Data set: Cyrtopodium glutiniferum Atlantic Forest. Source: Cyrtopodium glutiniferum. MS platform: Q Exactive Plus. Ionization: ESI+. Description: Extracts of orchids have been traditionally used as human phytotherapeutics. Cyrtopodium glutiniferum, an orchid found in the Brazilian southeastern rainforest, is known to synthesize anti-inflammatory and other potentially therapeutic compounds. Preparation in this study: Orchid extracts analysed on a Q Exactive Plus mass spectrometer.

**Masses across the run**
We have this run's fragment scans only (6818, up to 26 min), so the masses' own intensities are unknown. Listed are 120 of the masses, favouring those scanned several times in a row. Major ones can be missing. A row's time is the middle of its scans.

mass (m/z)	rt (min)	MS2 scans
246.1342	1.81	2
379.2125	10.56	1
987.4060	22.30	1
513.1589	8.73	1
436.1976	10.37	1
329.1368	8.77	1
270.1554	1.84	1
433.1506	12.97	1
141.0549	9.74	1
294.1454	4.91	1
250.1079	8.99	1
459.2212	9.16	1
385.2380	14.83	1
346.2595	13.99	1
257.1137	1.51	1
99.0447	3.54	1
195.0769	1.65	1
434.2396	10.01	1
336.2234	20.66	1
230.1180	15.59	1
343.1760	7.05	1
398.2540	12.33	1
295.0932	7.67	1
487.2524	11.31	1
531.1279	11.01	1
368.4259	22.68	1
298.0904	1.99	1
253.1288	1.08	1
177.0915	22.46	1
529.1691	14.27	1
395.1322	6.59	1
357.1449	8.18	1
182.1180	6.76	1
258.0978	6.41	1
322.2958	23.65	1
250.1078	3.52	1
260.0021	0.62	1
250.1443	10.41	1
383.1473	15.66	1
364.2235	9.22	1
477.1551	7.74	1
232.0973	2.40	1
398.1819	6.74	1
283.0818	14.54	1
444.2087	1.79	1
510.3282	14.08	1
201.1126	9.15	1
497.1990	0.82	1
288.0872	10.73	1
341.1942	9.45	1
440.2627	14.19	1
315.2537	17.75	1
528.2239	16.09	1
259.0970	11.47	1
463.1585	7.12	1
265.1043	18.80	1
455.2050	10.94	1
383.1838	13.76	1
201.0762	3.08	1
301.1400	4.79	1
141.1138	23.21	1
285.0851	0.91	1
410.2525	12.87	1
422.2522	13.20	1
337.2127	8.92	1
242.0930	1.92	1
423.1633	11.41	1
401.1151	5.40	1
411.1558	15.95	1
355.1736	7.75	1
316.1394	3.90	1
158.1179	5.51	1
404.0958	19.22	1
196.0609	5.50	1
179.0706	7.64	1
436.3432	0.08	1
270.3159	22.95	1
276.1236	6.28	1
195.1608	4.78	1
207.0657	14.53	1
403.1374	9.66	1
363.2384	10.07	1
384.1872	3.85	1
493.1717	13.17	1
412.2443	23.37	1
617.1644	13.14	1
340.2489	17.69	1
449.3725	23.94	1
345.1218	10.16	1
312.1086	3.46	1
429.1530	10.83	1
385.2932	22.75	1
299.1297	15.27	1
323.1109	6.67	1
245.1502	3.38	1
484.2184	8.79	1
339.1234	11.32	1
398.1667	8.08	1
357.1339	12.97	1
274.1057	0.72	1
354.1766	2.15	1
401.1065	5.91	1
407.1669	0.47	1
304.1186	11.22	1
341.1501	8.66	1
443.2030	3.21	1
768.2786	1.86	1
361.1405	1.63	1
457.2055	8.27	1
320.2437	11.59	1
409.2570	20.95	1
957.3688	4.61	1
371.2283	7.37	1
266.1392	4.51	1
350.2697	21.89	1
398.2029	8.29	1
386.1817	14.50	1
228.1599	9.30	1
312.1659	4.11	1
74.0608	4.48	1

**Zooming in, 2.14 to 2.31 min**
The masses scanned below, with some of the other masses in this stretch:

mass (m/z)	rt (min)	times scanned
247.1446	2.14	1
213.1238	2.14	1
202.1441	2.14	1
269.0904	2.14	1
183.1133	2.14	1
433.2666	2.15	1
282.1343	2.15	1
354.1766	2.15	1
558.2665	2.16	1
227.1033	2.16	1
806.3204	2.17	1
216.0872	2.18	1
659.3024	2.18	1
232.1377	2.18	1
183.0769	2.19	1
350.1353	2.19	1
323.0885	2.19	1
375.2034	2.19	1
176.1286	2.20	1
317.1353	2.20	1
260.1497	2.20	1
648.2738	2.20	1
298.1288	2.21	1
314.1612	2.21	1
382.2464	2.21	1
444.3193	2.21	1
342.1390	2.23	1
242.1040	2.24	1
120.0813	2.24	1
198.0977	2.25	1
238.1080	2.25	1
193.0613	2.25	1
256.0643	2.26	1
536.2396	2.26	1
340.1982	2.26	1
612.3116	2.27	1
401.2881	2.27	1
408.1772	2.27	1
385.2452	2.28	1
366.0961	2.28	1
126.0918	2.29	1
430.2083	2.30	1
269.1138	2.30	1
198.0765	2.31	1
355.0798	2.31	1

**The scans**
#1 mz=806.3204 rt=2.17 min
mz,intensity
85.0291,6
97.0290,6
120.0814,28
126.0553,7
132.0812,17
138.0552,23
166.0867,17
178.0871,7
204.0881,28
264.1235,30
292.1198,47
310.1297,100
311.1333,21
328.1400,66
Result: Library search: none. No confident formula. Small ions: 138.0552 C7H8NO2+, 132.0812 C9H10N+, 126.0553 C6H8NO2+, 120.0814 C8H10N+, 97.0290 C5H5O2+, 85.0291 C4H5O2+.

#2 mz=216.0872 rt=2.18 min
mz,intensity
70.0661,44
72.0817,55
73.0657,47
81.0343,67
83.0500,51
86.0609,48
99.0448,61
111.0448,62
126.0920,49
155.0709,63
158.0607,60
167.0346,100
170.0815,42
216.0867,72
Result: The ion is C9H14NO5+. Estimated probability 0.99.
Assigned peaks:
- 216.0867 = C9H14NO5+ precursor
- 170.0815 = C8H12NO3+ (CH2O2 lost)
- 167.0346 = C8H7O4+
- 155.0709 = C8H11O3+ (CH3NO2 lost)
- 126.0920 = C7H12NO+ (C2H2O4 lost)
- 111.0448 = C6H7O2+
- 99.0448 = C5H7O2+
- 86.0609 = C4H8NO+
- 83.0500 = C5H7O+
- 81.0343 = C5H5O+
- 73.0657 = C4H9O+
- 72.0817 = C4H10N+
- 70.0661 = C4H8N+

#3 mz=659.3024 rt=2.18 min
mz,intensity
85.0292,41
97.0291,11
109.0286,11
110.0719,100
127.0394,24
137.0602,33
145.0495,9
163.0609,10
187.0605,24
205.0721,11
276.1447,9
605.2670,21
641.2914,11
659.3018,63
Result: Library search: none. No confident formula. Small ions: 163.0609 C6H11O5+, 127.0394 C6H7O3+, 110.0719 C5H8N3+, 109.0286 C6H5O2+, 97.0291 C5H5O2+, 85.0292 C4H5O2+.

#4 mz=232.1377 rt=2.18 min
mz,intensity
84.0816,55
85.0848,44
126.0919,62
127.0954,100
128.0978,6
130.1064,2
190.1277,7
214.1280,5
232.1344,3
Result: The ion is C10H19N2O4+. The selected precursor is its M+1 isotope peak.

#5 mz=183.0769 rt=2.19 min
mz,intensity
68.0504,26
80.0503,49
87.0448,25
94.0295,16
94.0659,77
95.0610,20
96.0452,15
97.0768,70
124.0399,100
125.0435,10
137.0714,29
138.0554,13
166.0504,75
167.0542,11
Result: Likely formula C8H10N2O3 ([M+H]+, ion C8H11N2O3+). Estimated probability 0.82.
Assigned peaks:
- 166.0504 = C8H8NO3+ (NH3 lost)
- 138.0554 = C7H8NO2+ (CH3NO lost)
- 137.0714 = C7H9N2O+ (CH2O2 lost)
- 124.0399 = C6H6NO2+ (C2H5NO lost)
- 97.0768 = C5H9N2+ (C3H2O3 lost)
- 96.0452 = C5H6NO+ (C3H5NO2 lost)
- 95.0610 = C5H7N2+ (C3H4O3 lost)
- 94.0659 = C6H8N+ (C2H3NO3 lost)
- 94.0295 = C5H4NO+ (C3H7NO2 lost)
- 87.0448 = C4H7O2+ (C4H4N2O lost)
- 80.0503 = C5H6N+
- 68.0504 = C4H6N+

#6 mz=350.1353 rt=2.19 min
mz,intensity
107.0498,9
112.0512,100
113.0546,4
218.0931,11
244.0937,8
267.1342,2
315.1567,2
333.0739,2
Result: Likely formula C16H19N3O6 ([M+H]+, ion C16H20N3O6+). Estimated probability 0.97.
Assigned peaks:
- 244.0937 = C9H14N3O5+
- 218.0931 = C11H12N3O2+
- 112.0512 = C4H6N3O+
- 107.0498 = C7H7O+
Chance of each structure for C16H19N3O6 [M+H]+:
- O=c1nc(NCc2ccccc2O)ccn1C1OC(CO)C(O)C1O (in silico) 0.18
- other 0.82

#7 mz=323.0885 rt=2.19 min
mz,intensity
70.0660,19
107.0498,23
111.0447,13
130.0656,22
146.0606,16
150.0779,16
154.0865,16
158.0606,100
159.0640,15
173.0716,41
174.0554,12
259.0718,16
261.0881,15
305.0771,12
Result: Tentative composition C14H15N2O7+. Estimated probability 0.65.
Assigned peaks:
- 261.0881 = C13H13N2O4+ (CH2O3 lost)
- 259.0718 = C13H11N2O4+ (CH2O2 + H2O lost)
- 174.0554 = C10H8NO2+
- 173.0716 = C10H9N2O+
- 158.0606 = C10H8NO+
- 154.0865 = C8H12NO2+
- 146.0606 = C9H8NO+
- 130.0656 = C9H8N+
- 111.0447 = C6H7O2+
- 107.0498 = C7H7O+
- 70.0660 = C4H8N+

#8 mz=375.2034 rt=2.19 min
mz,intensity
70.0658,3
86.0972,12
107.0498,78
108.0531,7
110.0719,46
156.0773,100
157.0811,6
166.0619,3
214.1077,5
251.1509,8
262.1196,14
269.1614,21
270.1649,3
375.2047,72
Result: Tentative composition C19H27N4O4+. Estimated probability 0.53.
Assigned peaks:
- 375.2047 = C19H27N4O4+ precursor
- 269.1614 = C12H21N4O3+
- 262.1196 = C13H16N3O3+
- 251.1509 = C12H19N4O2+
- 214.1077 = C10H16NO4+
- 156.0773 = C6H10N3O2+
- 110.0719 = C5H8N3+
- 107.0498 = C7H7O+
- 86.0972 = C5H12N+

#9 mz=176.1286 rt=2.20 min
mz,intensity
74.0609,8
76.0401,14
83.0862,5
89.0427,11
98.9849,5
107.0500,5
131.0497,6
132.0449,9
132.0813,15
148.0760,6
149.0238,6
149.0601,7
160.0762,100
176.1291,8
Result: Likely formula C8H17NO3 ([M+H]+, ion C8H18NO3+). Some main peaks are unassigned, so the spectrum may be mixed.

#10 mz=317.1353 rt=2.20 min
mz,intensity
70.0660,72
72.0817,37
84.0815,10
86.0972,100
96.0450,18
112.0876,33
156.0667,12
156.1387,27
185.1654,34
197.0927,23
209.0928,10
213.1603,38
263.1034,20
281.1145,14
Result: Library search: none. Candidate ion formulas, none certain: C13H21N2O7+, score 0.26. Neutral losses: 2 H2O to 281.1145, 3 H2O to 263.1034. Small ions: 156.1387 C9H18NO+, 156.0667 C7H10NO3+, 112.0876 C5H10N3+, 96.0450 C5H6NO+, 86.0972 C5H12N+, 84.0815 C5H10N+, 70.0660 C4H8N+.

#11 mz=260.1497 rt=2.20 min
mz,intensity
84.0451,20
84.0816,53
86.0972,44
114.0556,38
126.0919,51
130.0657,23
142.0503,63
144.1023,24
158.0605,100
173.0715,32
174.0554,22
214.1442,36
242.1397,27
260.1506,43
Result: The ion is C12H22NO5+. Estimated probability 0.98.
Assigned peaks:
- 260.1506 = C12H22NO5+ precursor
- 242.1397 = C12H20NO4+ (H2O lost)
- 214.1442 = C11H20NO3+ (CH2O2 lost)
- 158.0605 = C10H8NO+
- 144.1023 = C7H14NO2+
- 142.0503 = C6H8NO3+
- 130.0657 = C9H8N+
- 126.0919 = C7H12NO+
- 114.0556 = C5H8NO2+
- 86.0972 = C5H12N+
- 84.0816 = C5H10N+
- 84.0451 = C4H6NO+

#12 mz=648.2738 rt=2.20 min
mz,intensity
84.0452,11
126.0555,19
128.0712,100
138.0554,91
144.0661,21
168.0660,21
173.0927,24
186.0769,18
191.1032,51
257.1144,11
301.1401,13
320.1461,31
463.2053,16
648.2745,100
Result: Likely formula C26H41N5O14 ([M+H]+, ion C26H42N5O14+). Estimated probability 0.78.
Assigned peaks:
- 648.2745 = C26H42N5O14+ precursor
- 320.1461 = C12H22N3O7+
- 257.1144 = C11H17N2O5+
- 191.1032 = C7H15N2O4+
- 186.0769 = C8H12NO4+
- 173.0927 = C7H13N2O3+
- 168.0660 = C8H10NO3+
- 144.0661 = C6H10NO3+
- 138.0554 = C7H8NO2+
- 128.0712 = C6H10NO2+
- 126.0555 = C6H8NO2+
- 84.0452 = C4H6NO+
Chance of each structure:
- CC(=O)NC1C2OCC(O2)C(O)C1OC(C)C(=O)NC(C)C(=O)NC(CCC(=O)NC(CCCC(N)C(=O)O)C(=O)O)C(=O)O as [M+H]+ 0.21
- CC(=O)NC1C(O)OC(CO)C(O)C1OC(C)C(=O)NC(C)C(=O)NC(CCC(=O)NC(CCCC(N)C(=O)O)C(=O)O)C(=O)O as [M+H-H2O]+ 0.13
- other 0.66

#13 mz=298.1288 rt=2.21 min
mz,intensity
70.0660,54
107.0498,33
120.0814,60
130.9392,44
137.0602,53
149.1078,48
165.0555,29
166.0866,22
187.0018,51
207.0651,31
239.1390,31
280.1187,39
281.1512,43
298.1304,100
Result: Tentative composition C14H20NO6+. Estimated probability 0.55.
Assigned peaks:
- 298.1304 = C14H20NO6+ precursor
- 280.1187 = C14H18NO5+ (H2O lost)
- 166.0866 = C9H12NO2+
- 165.0555 = C9H9O3+
- 137.0602 = C8H9O2+
- 120.0814 = C8H10N+
- 107.0498 = C7H7O+
- 70.0660 = C4H8N+

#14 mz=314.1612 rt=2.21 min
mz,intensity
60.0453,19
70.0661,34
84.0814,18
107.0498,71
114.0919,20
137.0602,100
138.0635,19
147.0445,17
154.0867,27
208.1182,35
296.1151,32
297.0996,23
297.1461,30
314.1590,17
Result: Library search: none. No confident formula. Small ions: 154.0867 C8H12NO2+, 114.0919 C6H12NO+, 107.0498 C7H7O+, 84.0814 C5H10N+.

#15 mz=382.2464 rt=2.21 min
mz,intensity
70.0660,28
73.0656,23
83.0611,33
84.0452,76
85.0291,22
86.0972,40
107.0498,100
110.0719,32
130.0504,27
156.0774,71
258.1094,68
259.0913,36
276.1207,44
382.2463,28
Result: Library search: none. No confident formula. Small ions: 156.0774 C6H10N3O2+, 130.0504 C5H8NO3+, 110.0719 C5H8N3+, 107.0498 C7H7O+, 86.0972 C5H12N+, 85.0291 C4H5O2+, 84.0452 C4H6NO+, 83.0611 C4H7N2+, 73.0656 C4H9O+.

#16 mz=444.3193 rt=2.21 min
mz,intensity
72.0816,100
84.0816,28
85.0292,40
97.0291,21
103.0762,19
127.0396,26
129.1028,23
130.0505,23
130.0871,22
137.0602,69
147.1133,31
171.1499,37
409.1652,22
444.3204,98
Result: Likely formula C21H41N5O5 ([M+H]+, ion C21H42N5O5+). Estimated probability 0.99.
Assigned peaks:
- 444.3204 = C21H42N5O5+ precursor
- 171.1499 = C9H19N2O+
- 147.1133 = C6H15N2O2+
- 137.0602 = C8H9O2+
- 130.0871 = C6H12NO2+
- 130.0505 = C5H8NO3+
- 129.1028 = C6H13N2O+
- 127.0396 = C6H7O3+
- 103.0762 = C5H11O2+
- 97.0291 = C5H5O2+
- 85.0292 = C4H5O2+
- 84.0816 = C5H10N+
- 72.0816 = C4H10N+
Chance of each structure for C21H41N5O5 [M+H]+:
- CC(C)C(N)C(=O)NC(C(=O)NC(C(=O)NC(CCCCN)C(=O)O)C(C)C)C(C)C (in silico) 0.10
- other 0.90

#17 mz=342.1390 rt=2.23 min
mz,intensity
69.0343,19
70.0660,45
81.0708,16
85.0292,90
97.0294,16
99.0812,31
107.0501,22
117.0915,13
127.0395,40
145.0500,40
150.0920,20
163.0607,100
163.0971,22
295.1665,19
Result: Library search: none. No confident formula. Small ions: 163.0971 C7H15O4+, 163.0607 C6H11O5+, 150.0920 C9H12NO+, 127.0395 C6H7O3+, 117.0915 C6H13O2+, 107.0501 C7H7O+, 99.0812 C6H11O+, 85.0292 C4H5O2+, 81.0708 C6H9+, 69.0343 C4H5O+.

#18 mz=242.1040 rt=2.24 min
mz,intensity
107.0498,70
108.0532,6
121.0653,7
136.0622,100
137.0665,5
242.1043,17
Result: The ion is C12H12N5O+. Possibly formed in the source. Estimated probability 0.98.
Assigned peaks:
- 242.1043 = C12H12N5O+ precursor
- 136.0622 = C5H6N5+
- 121.0653 = C8H9O+
- 107.0498 = C7H7O+

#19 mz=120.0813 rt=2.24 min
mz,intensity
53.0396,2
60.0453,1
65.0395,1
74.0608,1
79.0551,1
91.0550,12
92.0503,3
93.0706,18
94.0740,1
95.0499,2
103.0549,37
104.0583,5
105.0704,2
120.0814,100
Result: The ion is C8H10N+. Possibly formed in the source. Estimated probability 1.00.
Assigned peaks:
- 120.0814 = C8H10N+ precursor
- 103.0549 = C8H7+ (NH3 lost)
- 93.0706 = C7H9+ (HCN lost)
- 92.0503 = C6H6N+ (C2H4 lost)
- 91.0550 = C7H7+ (CH3N lost)
- 65.0395 = C5H5+ (C3H5N lost)
- 53.0396 = C4H5+ (C4H5N lost)

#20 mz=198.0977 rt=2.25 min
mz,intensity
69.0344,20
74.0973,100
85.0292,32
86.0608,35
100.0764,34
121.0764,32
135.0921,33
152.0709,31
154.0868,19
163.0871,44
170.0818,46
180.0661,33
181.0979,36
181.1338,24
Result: Tentative composition C6H16NO6+. A better scan would help confirm this. Some main peaks are unassigned, so the spectrum may be mixed.

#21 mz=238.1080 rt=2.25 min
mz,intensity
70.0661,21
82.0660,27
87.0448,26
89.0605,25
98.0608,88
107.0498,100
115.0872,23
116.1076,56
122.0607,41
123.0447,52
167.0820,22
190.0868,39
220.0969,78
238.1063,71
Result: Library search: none. No confident formula. Small ions: 167.0820 C8H11N2O2+, 123.0447 C7H7O2+, 122.0607 C7H8NO+, 116.1076 C6H14NO+, 115.0872 C5H11N2O+, 107.0498 C7H7O+, 98.0608 C5H8NO+, 89.0605 C4H9O2+, 87.0448 C4H7O2+, 82.0660 C5H8N+.

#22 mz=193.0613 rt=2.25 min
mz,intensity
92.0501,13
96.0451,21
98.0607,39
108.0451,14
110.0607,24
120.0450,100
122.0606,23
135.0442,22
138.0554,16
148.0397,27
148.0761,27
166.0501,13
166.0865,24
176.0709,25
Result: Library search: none. Candidate ion formulas, none certain: C9H9N2O3+, score 0.50. If right, neutral C9H8N2O3, [M+H]+. Assuming C9H9N2O3+: fragment formulas: 166.0501 C8H8NO3+, 148.0397 C8H6NO2+, 138.0554 C7H8NO2+, 135.0442 C8H7O2+, 122.0606 C7H8NO+, 120.0450 C7H6NO+, 110.0607 C6H8NO+, 108.0451 C6H6NO+, 96.0451 C5H6NO+, 92.0501 C6H6N+. Neutral losses: HCN to 166.0501, CH3NO to 148.0397.

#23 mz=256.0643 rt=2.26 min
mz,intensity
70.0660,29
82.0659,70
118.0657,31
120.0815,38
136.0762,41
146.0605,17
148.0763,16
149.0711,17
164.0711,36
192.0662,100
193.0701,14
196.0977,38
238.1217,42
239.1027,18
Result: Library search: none. No confident formula. Small ions: 146.0605 C9H8NO+, 136.0762 C8H10NO+, 120.0815 C8H10N+, 118.0657 C8H8N+, 82.0659 C5H8N+.

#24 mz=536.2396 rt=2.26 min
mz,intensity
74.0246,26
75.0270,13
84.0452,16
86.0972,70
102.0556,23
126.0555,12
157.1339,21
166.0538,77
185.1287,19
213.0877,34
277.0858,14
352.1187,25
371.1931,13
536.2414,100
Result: Likely formula C21H37N5O9S ([M+H]+, ion C21H38N5O9S+). Estimated probability 0.95.
Assigned peaks:
- 536.2414 = C21H38N5O9S+ precursor
- 371.1931 = C20H27N4OS+
- 352.1187 = C12H22N3O7S+
- 213.0877 = C9H13N2O4+
- 185.1287 = C9H17N2O2+
- 166.0538 = C5H12NO3S+
- 157.1339 = C8H17N2O+
- 126.0555 = C6H8NO2+
- 102.0556 = C4H8NO2+
- 86.0972 = C5H12N+
- 84.0452 = C4H6NO+
- 75.0270 = C3H7S+
- 74.0246 = C2H4NO2+

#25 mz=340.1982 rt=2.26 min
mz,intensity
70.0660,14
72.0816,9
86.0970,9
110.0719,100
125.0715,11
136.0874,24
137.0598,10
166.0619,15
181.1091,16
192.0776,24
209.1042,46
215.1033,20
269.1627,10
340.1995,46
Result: Tentatively CC(C)CC(NC(=O)C(Cc1cnc[nH]1)NC(=O)C(C)N)C(=O)O or a related isomer (C15H25N5O4, [M+H]+). Estimated probability 0.50.
Assigned peaks:
- 340.1995 = C15H26N5O4+ precursor
- 269.1627 = C12H21N4O3+ (C3H5NO lost)
- 215.1033 = C9H15N2O4+
- 209.1042 = C9H13N4O2+
- 192.0776 = C9H10N3O2+
- 181.1091 = C8H13N4O+
- 166.0619 = C7H8N3O2+
- 137.0598 = C8H9O2+
- 136.0874 = C7H10N3+
- 125.0715 = C6H9N2O+
- 110.0719 = C5H8N3+
- 86.0970 = C5H12N+
- 72.0816 = C4H10N+
- 70.0660 = C4H8N+

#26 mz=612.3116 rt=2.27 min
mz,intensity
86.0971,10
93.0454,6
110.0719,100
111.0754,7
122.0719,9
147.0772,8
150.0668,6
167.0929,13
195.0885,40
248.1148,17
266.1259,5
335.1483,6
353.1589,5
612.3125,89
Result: Likely formula C25H41N9O9 ([M+H]+, ion C25H42N9O9+). Estimated probability 0.99.
Assigned peaks:
- 612.3125 = C25H42N9O9+ precursor
- 353.1589 = C14H21N6O5+
- 335.1483 = C14H19N6O4+
- 266.1259 = C11H16N5O3+
- 195.0885 = C8H11N4O2+
- 150.0668 = C7H8N3O+
- 147.0772 = C5H11N2O3+
- 122.0719 = C6H8N3+
- 110.0719 = C5H8N3+
- 93.0454 = C5H5N2+
- 86.0971 = C5H12N+

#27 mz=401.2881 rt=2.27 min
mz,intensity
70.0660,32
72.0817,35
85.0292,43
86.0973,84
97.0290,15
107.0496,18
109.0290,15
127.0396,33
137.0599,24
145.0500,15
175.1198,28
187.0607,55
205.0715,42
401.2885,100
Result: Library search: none. No confident formula. Small ions: 145.0500 C6H9O4+, 127.0396 C6H7O3+, 109.0290 C6H5O2+, 107.0496 C7H7O+, 97.0290 C5H5O2+, 86.0973 C5H12N+, 85.0292 C4H5O2+.

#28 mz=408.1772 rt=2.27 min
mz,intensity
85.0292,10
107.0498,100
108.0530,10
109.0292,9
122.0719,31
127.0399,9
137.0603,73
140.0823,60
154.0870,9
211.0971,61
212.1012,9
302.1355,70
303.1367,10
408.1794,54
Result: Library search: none. Candidate ion formulas, none certain: C19H26N3O7+, score 0.58. If right, neutral C19H25N3O7, [M+H]+. Assuming C19H26N3O7+: fragment formulas: 302.1355 C12H20N3O6+, 211.0971 C11H15O4+, 154.0870 C8H12NO2+, 140.0823 C6H10N3O+, 137.0603 C8H9O2+, 127.0399 C6H7O3+, 122.0719 C6H8N3+, 109.0292 C6H5O2+, 107.0498 C7H7O+, 85.0292 C4H5O2+.

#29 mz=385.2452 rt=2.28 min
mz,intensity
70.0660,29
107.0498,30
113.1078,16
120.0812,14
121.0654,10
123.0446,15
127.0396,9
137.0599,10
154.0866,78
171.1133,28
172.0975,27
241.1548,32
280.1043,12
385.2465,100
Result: Tentative composition C18H33N4O5+. The call may need more than this one scan. Estimated probability 0.67.
Assigned peaks:
- 385.2465 = C18H33N4O5+ precursor
- 172.0975 = C8H14NO3+
- 171.1133 = C8H15N2O2+
- 154.0866 = C8H12NO2+
- 137.0599 = C8H9O2+
- 127.0396 = C6H7O3+
- 123.0446 = C7H7O2+
- 121.0654 = C8H9O+
- 120.0812 = C8H10N+
- 113.1078 = C6H13N2+
- 107.0498 = C7H7O+
- 70.0660 = C4H8N+

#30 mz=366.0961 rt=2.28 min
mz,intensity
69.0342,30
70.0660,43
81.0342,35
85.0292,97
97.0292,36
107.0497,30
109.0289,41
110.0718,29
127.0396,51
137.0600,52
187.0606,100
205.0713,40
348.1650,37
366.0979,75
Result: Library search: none. No confident formula. Small ions: 127.0396 C6H7O3+, 110.0718 C5H8N3+, 109.0289 C6H5O2+, 107.0497 C7H7O+, 97.0292 C5H5O2+, 85.0292 C4H5O2+, 81.0342 C5H5O+, 70.0660 C4H8N+, 69.0342 C4H5O+.

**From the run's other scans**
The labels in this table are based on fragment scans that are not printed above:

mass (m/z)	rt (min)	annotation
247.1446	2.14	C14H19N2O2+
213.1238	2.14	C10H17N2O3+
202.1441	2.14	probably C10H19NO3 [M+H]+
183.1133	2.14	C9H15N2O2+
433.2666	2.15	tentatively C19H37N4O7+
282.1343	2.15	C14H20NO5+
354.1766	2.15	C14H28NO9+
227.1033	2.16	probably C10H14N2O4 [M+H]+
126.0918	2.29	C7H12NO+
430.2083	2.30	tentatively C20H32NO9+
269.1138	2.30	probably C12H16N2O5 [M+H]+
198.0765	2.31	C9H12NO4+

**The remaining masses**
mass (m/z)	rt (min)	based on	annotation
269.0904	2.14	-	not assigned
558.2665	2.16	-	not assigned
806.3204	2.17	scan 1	not assigned
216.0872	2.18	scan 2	C9H14NO5+
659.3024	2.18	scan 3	not assigned
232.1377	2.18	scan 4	perhaps an isotope peak of C10H19N2O4+
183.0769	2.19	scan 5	probably C8H10N2O3 [M+H]+
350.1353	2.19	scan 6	probably C16H19N3O6 [M+H]+
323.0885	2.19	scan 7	tentatively C14H15N2O7+
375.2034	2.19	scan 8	tentatively C19H27N4O4+
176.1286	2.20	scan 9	probably C8H17NO3 [M+H]+ (the spectrum may be mixed)
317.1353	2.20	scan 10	not assigned
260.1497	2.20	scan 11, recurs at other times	C12H22NO5+ (perhaps background, or a peak's tail)
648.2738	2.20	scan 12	probably C26H41N5O14 [M+H]+
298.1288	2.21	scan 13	tentatively C14H20NO6+
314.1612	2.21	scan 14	not assigned
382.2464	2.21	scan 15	not assigned
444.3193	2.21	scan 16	probably C21H41N5O5 [M+H]+
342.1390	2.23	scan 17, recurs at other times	not assigned (perhaps background, or a peak's tail)
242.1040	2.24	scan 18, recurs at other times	C12H12N5O+ (perhaps background, or a peak's tail)
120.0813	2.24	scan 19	C8H10N+
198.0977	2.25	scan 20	tentatively C6H16NO6+ (the spectrum may be mixed)
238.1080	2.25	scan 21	not assigned
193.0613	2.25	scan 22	not assigned
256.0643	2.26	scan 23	not assigned
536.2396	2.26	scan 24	probably C21H37N5O9S [M+H]+
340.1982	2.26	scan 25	tentatively CC(C)CC(NC(=O)C(Cc1cnc[nH]1)NC(=O)C(C)N)C(=O)O or an isomer, C15H25N5O4 [M+H]+
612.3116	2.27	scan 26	probably C25H41N9O9 [M+H]+
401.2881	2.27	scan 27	not assigned
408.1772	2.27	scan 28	not assigned
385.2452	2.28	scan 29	tentatively C18H33N4O5+
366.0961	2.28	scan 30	not assigned
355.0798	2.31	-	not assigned